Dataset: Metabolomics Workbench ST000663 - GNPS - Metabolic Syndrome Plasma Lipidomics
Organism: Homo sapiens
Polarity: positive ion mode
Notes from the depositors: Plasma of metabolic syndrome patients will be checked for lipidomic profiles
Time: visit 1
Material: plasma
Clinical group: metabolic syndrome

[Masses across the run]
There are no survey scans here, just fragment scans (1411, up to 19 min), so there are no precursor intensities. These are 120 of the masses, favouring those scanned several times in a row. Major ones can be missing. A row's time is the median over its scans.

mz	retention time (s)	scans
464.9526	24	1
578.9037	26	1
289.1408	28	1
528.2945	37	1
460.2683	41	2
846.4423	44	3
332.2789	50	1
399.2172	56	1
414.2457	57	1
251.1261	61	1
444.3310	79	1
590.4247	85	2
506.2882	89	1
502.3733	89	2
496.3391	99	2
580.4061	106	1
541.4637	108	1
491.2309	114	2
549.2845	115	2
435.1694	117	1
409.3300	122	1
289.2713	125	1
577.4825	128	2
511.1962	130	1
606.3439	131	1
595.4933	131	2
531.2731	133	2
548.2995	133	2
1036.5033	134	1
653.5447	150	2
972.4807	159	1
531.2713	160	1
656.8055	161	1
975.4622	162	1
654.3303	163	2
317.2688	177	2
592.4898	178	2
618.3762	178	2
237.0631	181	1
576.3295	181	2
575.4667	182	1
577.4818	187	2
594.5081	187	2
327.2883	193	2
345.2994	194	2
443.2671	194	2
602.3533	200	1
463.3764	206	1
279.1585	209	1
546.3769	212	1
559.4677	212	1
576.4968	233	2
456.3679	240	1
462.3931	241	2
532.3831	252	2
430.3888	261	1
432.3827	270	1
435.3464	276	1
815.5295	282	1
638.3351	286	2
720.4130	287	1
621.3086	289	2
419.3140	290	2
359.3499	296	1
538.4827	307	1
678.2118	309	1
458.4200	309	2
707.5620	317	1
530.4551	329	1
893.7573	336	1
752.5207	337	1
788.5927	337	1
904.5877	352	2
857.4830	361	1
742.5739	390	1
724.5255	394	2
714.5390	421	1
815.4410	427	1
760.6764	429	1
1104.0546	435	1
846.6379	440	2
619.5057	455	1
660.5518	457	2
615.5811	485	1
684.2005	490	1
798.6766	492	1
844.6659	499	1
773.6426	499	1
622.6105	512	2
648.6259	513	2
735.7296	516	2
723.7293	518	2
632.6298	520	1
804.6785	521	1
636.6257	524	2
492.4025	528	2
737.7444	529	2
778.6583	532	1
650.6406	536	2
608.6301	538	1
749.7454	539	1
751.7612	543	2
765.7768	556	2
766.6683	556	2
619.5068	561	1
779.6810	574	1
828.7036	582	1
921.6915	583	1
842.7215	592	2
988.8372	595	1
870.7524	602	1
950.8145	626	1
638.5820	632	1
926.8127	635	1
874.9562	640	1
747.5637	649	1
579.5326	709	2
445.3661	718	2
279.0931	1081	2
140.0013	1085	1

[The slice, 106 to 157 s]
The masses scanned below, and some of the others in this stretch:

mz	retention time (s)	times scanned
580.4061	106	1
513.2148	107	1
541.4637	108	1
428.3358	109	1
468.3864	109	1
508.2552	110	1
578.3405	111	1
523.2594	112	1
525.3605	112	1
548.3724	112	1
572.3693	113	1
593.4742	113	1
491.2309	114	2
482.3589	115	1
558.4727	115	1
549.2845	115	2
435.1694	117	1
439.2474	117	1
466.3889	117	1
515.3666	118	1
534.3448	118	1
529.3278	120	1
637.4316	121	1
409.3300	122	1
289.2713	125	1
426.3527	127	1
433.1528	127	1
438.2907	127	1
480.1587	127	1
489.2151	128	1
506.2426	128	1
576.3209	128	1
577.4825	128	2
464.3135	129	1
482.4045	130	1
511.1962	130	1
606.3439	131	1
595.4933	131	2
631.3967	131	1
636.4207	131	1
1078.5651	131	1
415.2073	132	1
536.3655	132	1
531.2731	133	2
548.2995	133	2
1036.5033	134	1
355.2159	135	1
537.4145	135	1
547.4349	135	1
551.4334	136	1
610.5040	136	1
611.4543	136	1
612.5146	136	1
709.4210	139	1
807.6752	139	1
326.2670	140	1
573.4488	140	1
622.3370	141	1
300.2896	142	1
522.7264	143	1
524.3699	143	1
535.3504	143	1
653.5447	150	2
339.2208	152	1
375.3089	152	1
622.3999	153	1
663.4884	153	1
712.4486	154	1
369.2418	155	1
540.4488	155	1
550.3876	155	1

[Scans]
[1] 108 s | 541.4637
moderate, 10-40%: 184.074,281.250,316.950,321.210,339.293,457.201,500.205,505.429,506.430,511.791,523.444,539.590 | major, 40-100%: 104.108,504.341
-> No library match. Formula: undetermined. Precursor loses H2O + NH3 to 506.430. Small ions: 104.108 C5H14NO+.

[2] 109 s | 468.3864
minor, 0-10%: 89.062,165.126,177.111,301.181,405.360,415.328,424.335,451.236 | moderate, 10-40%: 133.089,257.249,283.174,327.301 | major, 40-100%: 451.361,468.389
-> C24H54NO7+; most likely C24H50O7 as [M+NH4]+. No structure assigned. A better scan would help confirm this. Estimated probability 0.91.
Ranked candidates for C24H50O7 [M+NH4]+:
Hexaethylene glycol monododecyl ether, CCCCCCCCCCCCOCCOCCOCCOCCOCCOCCO (0.41)
CCCCCCCCCCC(C)OCCOCCOCCOCCOCCOCCO (in silico) (0.04)
CCCCCCCC(CCCC)OCCOCCOCCOCCOCCOCCO (0.03)
none of these (0.52)
Annotated peaks:
m/z 257.249 C16H33O2+
m/z 283.174 C12H27O7+
m/z 405.360 C23H49O5+ (CH5NO2 lost)
m/z 451.361 C24H51O7+ (NH3 lost)
m/z 468.389 C24H54NO7+ precursor

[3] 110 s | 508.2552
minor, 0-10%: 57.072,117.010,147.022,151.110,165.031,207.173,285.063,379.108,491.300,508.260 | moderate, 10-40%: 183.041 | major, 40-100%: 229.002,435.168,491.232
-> Tentative composition C23H44NO7P2+. Estimated probability 0.57.
Annotated peaks:
m/z 147.022 C5H8O3P+
m/z 165.031 C5H10O4P+
m/z 229.002 C5H11O6P2+
m/z 379.108 C15H25O7P2+
m/z 435.168 C19H33O7P2+ (C4H11N lost)
m/z 491.232 C23H41O7P2+ (NH3 lost)
m/z 508.260 C23H44NO7P2+ precursor

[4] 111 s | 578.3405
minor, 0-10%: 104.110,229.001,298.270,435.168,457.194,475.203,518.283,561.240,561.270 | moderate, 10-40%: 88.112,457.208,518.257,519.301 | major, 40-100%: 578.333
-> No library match. Formula: undetermined. Small ions: 88.112 C5H14N+.

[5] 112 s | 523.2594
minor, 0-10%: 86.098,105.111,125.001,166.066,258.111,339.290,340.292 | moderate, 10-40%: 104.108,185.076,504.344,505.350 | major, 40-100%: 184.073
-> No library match. Formula: undetermined. Small ions: 104.108 C5H14NO+, 86.098 C5H12N+.

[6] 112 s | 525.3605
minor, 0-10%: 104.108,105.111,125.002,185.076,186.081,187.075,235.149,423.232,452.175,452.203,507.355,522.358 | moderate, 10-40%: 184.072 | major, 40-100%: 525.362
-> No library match. Formula: undetermined. Precursor loses H2O to 507.355. Small ions: 104.108 C5H14NO+.

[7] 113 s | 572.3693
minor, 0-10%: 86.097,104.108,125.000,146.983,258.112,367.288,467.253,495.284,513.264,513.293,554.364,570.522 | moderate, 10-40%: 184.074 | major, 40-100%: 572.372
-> Tentatively the lipid LPC 22:4 (C30H54NO7P, [M+H]+). Estimated probability 0.51.
Annotated peaks:
m/z 86.097 C5H12N+
m/z 104.108 C5H14NO+
m/z 125.000 C2H6O4P+
m/z 184.074 C5H15NO4P+
m/z 495.284 C27H44O6P+
m/z 554.364 C30H53NO6P+ (H2O lost)
m/z 572.372 C30H55NO7P+ precursor

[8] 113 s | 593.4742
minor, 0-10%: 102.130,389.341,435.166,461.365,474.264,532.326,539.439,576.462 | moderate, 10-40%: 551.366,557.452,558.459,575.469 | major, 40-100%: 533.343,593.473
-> The ion is C36H65O6+. A better scan would help confirm this.

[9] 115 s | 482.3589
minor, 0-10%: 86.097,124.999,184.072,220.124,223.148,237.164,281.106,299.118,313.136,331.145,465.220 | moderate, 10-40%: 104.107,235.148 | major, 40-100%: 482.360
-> The ion is C24H53NO6P+.

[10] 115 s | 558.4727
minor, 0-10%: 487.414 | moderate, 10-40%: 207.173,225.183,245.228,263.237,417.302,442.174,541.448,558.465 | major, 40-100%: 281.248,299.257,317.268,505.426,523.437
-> Tentative composition C32H64NO6+. Estimated probability 0.89.
Annotated peaks:
m/z 207.173 C14H23O+
m/z 245.228 C18H29+
m/z 263.237 C18H31O+
m/z 281.248 C18H33O2+
m/z 299.257 C18H35O3+
m/z 317.268 C18H37O4+
m/z 487.414 C32H55O3+
m/z 505.426 C32H57O4+ (2 H2O + NH3 lost)
m/z 523.437 C32H59O5+ (H2O + NH3 lost)
m/z 541.448 C32H61O6+ (NH3 lost)

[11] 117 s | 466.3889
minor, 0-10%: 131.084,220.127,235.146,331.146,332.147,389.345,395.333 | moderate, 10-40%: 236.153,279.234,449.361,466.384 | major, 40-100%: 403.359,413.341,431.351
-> Tentatively the lipid FA 28:4;O2 (C28H48O4, [M+NH4]+). Estimated probability 0.57.
Annotated peaks:
m/z 279.234 C18H31O2+
m/z 395.333 C28H43O+
m/z 403.359 C27H47O2+ (CH5NO2 lost)
m/z 413.341 C28H45O2+ (2 H2O + NH3 lost)
m/z 431.351 C28H47O3+ (H2O + NH3 lost)
m/z 449.361 C28H49O4+ (NH3 lost)
m/z 466.384 C28H52NO4+ precursor

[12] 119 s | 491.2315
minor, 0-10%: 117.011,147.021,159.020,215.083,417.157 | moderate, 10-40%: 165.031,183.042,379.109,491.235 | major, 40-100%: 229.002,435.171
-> Tentative composition C23H41O7P2+. Estimated probability 0.59.
Annotated peaks:
m/z 147.021 C5H8O3P+
m/z 165.031 C5H10O4P+
m/z 229.002 C5H11O6P2+
m/z 379.109 C15H25O7P2+
m/z 435.171 C19H33O7P2+ (C4H8 lost)
m/z 491.235 C23H41O7P2+ precursor

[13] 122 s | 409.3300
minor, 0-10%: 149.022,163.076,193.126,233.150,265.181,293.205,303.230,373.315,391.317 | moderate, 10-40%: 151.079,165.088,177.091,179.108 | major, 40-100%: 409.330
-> Tentative composition C25H45O4+. A better scan would help confirm this.

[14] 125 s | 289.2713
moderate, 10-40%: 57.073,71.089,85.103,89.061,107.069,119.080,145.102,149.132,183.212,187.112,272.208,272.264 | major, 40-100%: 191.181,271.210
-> Tentative composition C17H37O3+. A better scan would help confirm this.

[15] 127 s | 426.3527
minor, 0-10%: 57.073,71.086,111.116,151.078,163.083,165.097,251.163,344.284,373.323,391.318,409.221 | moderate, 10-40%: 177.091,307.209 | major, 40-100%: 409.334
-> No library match. Formula: undetermined. Small ions: 111.116 C8H15+, 71.086 C5H11+.

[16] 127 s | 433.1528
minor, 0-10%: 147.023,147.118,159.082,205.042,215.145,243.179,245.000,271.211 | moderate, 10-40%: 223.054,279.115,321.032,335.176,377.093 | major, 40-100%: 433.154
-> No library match. Formula: undetermined. Precursor loses C4H8 to 377.093. Small ions: 147.118 C11H15+.

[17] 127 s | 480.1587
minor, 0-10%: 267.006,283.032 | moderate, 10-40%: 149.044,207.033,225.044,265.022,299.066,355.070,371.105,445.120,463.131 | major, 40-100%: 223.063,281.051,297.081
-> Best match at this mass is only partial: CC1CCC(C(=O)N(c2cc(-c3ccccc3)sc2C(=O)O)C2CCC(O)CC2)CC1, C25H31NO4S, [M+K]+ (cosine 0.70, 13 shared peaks). Formula: undetermined.

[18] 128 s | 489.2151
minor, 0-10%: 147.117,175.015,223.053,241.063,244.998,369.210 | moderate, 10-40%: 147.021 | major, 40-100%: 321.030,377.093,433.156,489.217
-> Tentative composition C23H39O7P2+. This ion alone may not settle the call. Estimated probability 0.80.
Annotated peaks:
m/z 147.021 C5H8O3P+
m/z 244.998 C5H11O7P2+
m/z 321.030 C11H15O7P2+
m/z 377.093 C15H23O7P2+
m/z 433.156 C19H31O7P2+ (C4H8 lost)
m/z 489.217 C23H39O7P2+ precursor

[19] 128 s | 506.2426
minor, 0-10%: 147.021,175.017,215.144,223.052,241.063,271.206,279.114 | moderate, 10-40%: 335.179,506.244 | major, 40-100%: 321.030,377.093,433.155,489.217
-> C23H42NO7P2+; most likely C23H38O7P2 as [M+NH4]+. No structure assigned. Estimated probability 0.81.
Ranked candidates for C23H38O7P2 [M+NH4]+:
CC(C)(C)c1cc(C(C)(C)C)c(OP2OCC3(CO2)COP(=O)(O)OC3)c(C(C)(C)C)c1 (in silico) (0.18)
none of these (0.82)
Annotated peaks:
m/z 147.021 C5H8O3P+
m/z 223.052 C11H12O3P+
m/z 271.206 C19H27O+
m/z 321.030 C11H15O7P2+
m/z 335.179 C19H28O3P+
m/z 377.093 C15H23O7P2+
m/z 433.155 C19H31O7P2+ (C4H11N lost)
m/z 489.217 C23H39O7P2+ (NH3 lost)
m/z 506.244 C23H42NO7P2+ precursor

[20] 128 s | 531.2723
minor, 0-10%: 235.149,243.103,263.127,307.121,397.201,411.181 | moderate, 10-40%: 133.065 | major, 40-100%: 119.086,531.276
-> Tentative composition C33H39O6+. This ion alone may not settle the call. Estimated probability 0.88.
Annotated peaks:
m/z 119.086 C9H11+
m/z 133.065 C9H9O+
m/z 235.149 C18H19+
m/z 243.103 C15H15O3+
m/z 263.127 C15H19O4+
m/z 397.201 C24H29O5+
m/z 411.181 C24H27O6+
m/z 531.276 C33H39O6+ precursor

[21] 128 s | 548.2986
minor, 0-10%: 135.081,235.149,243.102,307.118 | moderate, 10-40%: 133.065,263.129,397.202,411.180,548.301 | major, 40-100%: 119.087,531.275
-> C33H42NO6+; most likely C33H38O6 as [M+NH4]+. No structure assigned. Estimated probability 0.90.
Annotated peaks:
m/z 119.087 C9H11+
m/z 133.065 C9H9O+
m/z 263.129 C15H19O4+
m/z 307.118 C16H19O6+
m/z 397.202 C24H29O5+
m/z 411.180 C24H27O6+
m/z 531.275 C33H39O6+ (NH3 lost)
m/z 548.301 C33H42NO6+ precursor

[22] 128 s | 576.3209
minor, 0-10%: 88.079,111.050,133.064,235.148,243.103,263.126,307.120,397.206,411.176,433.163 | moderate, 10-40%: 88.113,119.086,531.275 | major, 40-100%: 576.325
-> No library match. Formula: undetermined. Small ions: 119.086 C9H11+, 88.113 C5H14N+.

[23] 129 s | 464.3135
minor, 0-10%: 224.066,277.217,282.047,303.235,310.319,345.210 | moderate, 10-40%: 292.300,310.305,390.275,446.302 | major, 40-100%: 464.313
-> Tentatively the lipid LPE O-18:2 (C23H46NO6P, [M+H]+). A better scan would help confirm this. Estimated probability 0.69.
Annotated peaks:
m/z 292.300 C20H38N+
m/z 390.275 C20H41NO4P+ (C3H6O2 lost)
m/z 446.302 C23H45NO5P+ (H2O lost)
m/z 464.313 C23H47NO6P+ precursor

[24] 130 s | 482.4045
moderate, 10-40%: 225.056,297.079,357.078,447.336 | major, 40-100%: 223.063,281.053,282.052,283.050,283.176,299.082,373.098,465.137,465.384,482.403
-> The ion is C25H56NO7+. A better scan would help confirm this. Much of the strong signal is not assigned to this ion.

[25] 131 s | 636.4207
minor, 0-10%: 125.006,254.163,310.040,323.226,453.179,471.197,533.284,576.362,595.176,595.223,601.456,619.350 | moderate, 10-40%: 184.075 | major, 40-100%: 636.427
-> Tentative composition C32H63NO9P+. Estimated probability 0.64. Likely class: Glycerophospholipids.

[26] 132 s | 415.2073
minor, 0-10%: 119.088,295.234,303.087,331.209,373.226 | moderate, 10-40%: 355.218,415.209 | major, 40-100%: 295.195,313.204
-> Tentative composition C22H32NaO6+. A better scan would help confirm this. Much of the strong signal is not assigned to this ion.

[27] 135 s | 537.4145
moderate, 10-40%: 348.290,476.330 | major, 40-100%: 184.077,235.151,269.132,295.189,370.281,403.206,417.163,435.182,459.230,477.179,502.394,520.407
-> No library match. Formula: undetermined.

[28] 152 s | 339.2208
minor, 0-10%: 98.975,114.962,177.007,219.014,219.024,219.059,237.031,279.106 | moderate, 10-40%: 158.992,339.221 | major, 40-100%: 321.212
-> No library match. Formula candidates: C13H31N4O6+, score 0.19. Precursor loses H2O to 321.212.

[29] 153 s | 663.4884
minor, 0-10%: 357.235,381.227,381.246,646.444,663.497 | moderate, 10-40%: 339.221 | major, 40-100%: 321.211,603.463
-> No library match. Formula candidates: C36H68N2NaO7+, score 0.09.

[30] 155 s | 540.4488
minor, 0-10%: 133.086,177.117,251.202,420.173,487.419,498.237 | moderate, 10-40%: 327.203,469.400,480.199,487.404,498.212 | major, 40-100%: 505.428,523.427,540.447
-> Tentative composition C29H58N5O4+. The call may need more than this one scan. Estimated probability 0.54.
Annotated peaks:
m/z 251.202 C16H27O2+
m/z 327.203 C15H27N4O4+
m/z 469.400 C27H53N2O4+ (C2H5N3 lost)
m/z 487.404 C29H51N4O2+ (2 H2O + NH3 lost)
m/z 487.419 C26H55N4O4+ (C3H3N lost)
m/z 523.427 C29H55N4O4+ (NH3 lost)
m/z 540.447 C29H58N5O4+ precursor

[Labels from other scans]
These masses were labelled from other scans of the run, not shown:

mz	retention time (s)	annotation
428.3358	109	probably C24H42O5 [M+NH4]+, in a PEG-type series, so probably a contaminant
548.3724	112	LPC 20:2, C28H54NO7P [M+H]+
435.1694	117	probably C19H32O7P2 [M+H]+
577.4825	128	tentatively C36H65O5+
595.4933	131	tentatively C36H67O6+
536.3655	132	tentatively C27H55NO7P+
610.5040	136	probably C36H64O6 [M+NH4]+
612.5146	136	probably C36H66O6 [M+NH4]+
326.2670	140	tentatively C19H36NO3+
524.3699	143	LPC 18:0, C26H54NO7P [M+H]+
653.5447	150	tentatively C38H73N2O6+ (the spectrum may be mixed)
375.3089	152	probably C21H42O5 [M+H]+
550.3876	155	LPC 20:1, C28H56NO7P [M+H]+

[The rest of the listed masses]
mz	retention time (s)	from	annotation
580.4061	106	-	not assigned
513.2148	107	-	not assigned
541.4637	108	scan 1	not assigned
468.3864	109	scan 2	probably C24H50O7 [M+NH4]+
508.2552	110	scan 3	tentatively C23H44NO7P2+
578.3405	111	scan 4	not assigned
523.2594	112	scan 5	not assigned
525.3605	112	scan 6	not assigned
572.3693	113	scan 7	tentatively LPC 22:4, C30H54NO7P [M+H]+
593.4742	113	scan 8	probably C36H65O6+
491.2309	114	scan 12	tentatively C23H41O7P2+
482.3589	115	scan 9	probably C24H53NO6P+
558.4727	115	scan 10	tentatively C32H64NO6+
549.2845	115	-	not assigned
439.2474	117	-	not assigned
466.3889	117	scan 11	tentatively FA 28:4;O2, C28H48O4 [M+NH4]+
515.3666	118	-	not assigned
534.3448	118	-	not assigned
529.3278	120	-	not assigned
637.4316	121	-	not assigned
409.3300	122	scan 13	tentatively C25H45O4+
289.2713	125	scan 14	tentatively C17H37O3+
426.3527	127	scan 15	not assigned
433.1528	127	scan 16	not assigned
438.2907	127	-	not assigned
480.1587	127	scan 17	not assigned
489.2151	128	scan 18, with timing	probably [M+H]+ of the molecule that gives 506.2426 (C23H38O7P2)
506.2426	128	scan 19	probably C23H38O7P2 [M+NH4]+
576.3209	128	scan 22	not assigned
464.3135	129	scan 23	tentatively LPE O-18:2, C23H46NO6P [M+H]+
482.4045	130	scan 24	probably C25H56NO7+ (the spectrum may be mixed)
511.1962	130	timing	probably [M+Na]+ of the molecule that gives 506.2426 (C23H38O7P2)
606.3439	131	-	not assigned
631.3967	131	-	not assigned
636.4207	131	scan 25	tentatively C32H63NO9P+
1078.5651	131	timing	probably [2M+NH4]+ of the molecule that gives 548.2995 (C33H38O6)
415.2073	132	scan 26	tentatively C22H32NaO6+ (the spectrum may be mixed)
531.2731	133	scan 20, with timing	probably [M+H]+ of the molecule that gives 548.2995 (C33H38O6)
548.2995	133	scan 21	probably C33H38O6 [M+NH4]+
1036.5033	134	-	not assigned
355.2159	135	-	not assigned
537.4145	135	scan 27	not assigned
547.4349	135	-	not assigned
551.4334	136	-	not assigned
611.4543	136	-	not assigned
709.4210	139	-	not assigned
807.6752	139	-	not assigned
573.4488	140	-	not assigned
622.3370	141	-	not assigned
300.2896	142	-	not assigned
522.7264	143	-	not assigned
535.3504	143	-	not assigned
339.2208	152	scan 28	not assigned
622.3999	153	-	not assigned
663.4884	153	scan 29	not assigned
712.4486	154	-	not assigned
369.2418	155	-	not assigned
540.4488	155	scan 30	tentatively C29H58N5O4+

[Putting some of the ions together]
- At 128 s, 3 masses probably come from one molecule, C23H38O7P2: 506.2426 [M+NH4]+, 489.2151 [M+H]+ and 511.1962 [M+Na]+.
- At 133 s, 3 masses probably come from one molecule, C33H38O6: 548.2995 [M+NH4]+, 531.2731 [M+H]+ and 1078.5651 [2M+NH4]+.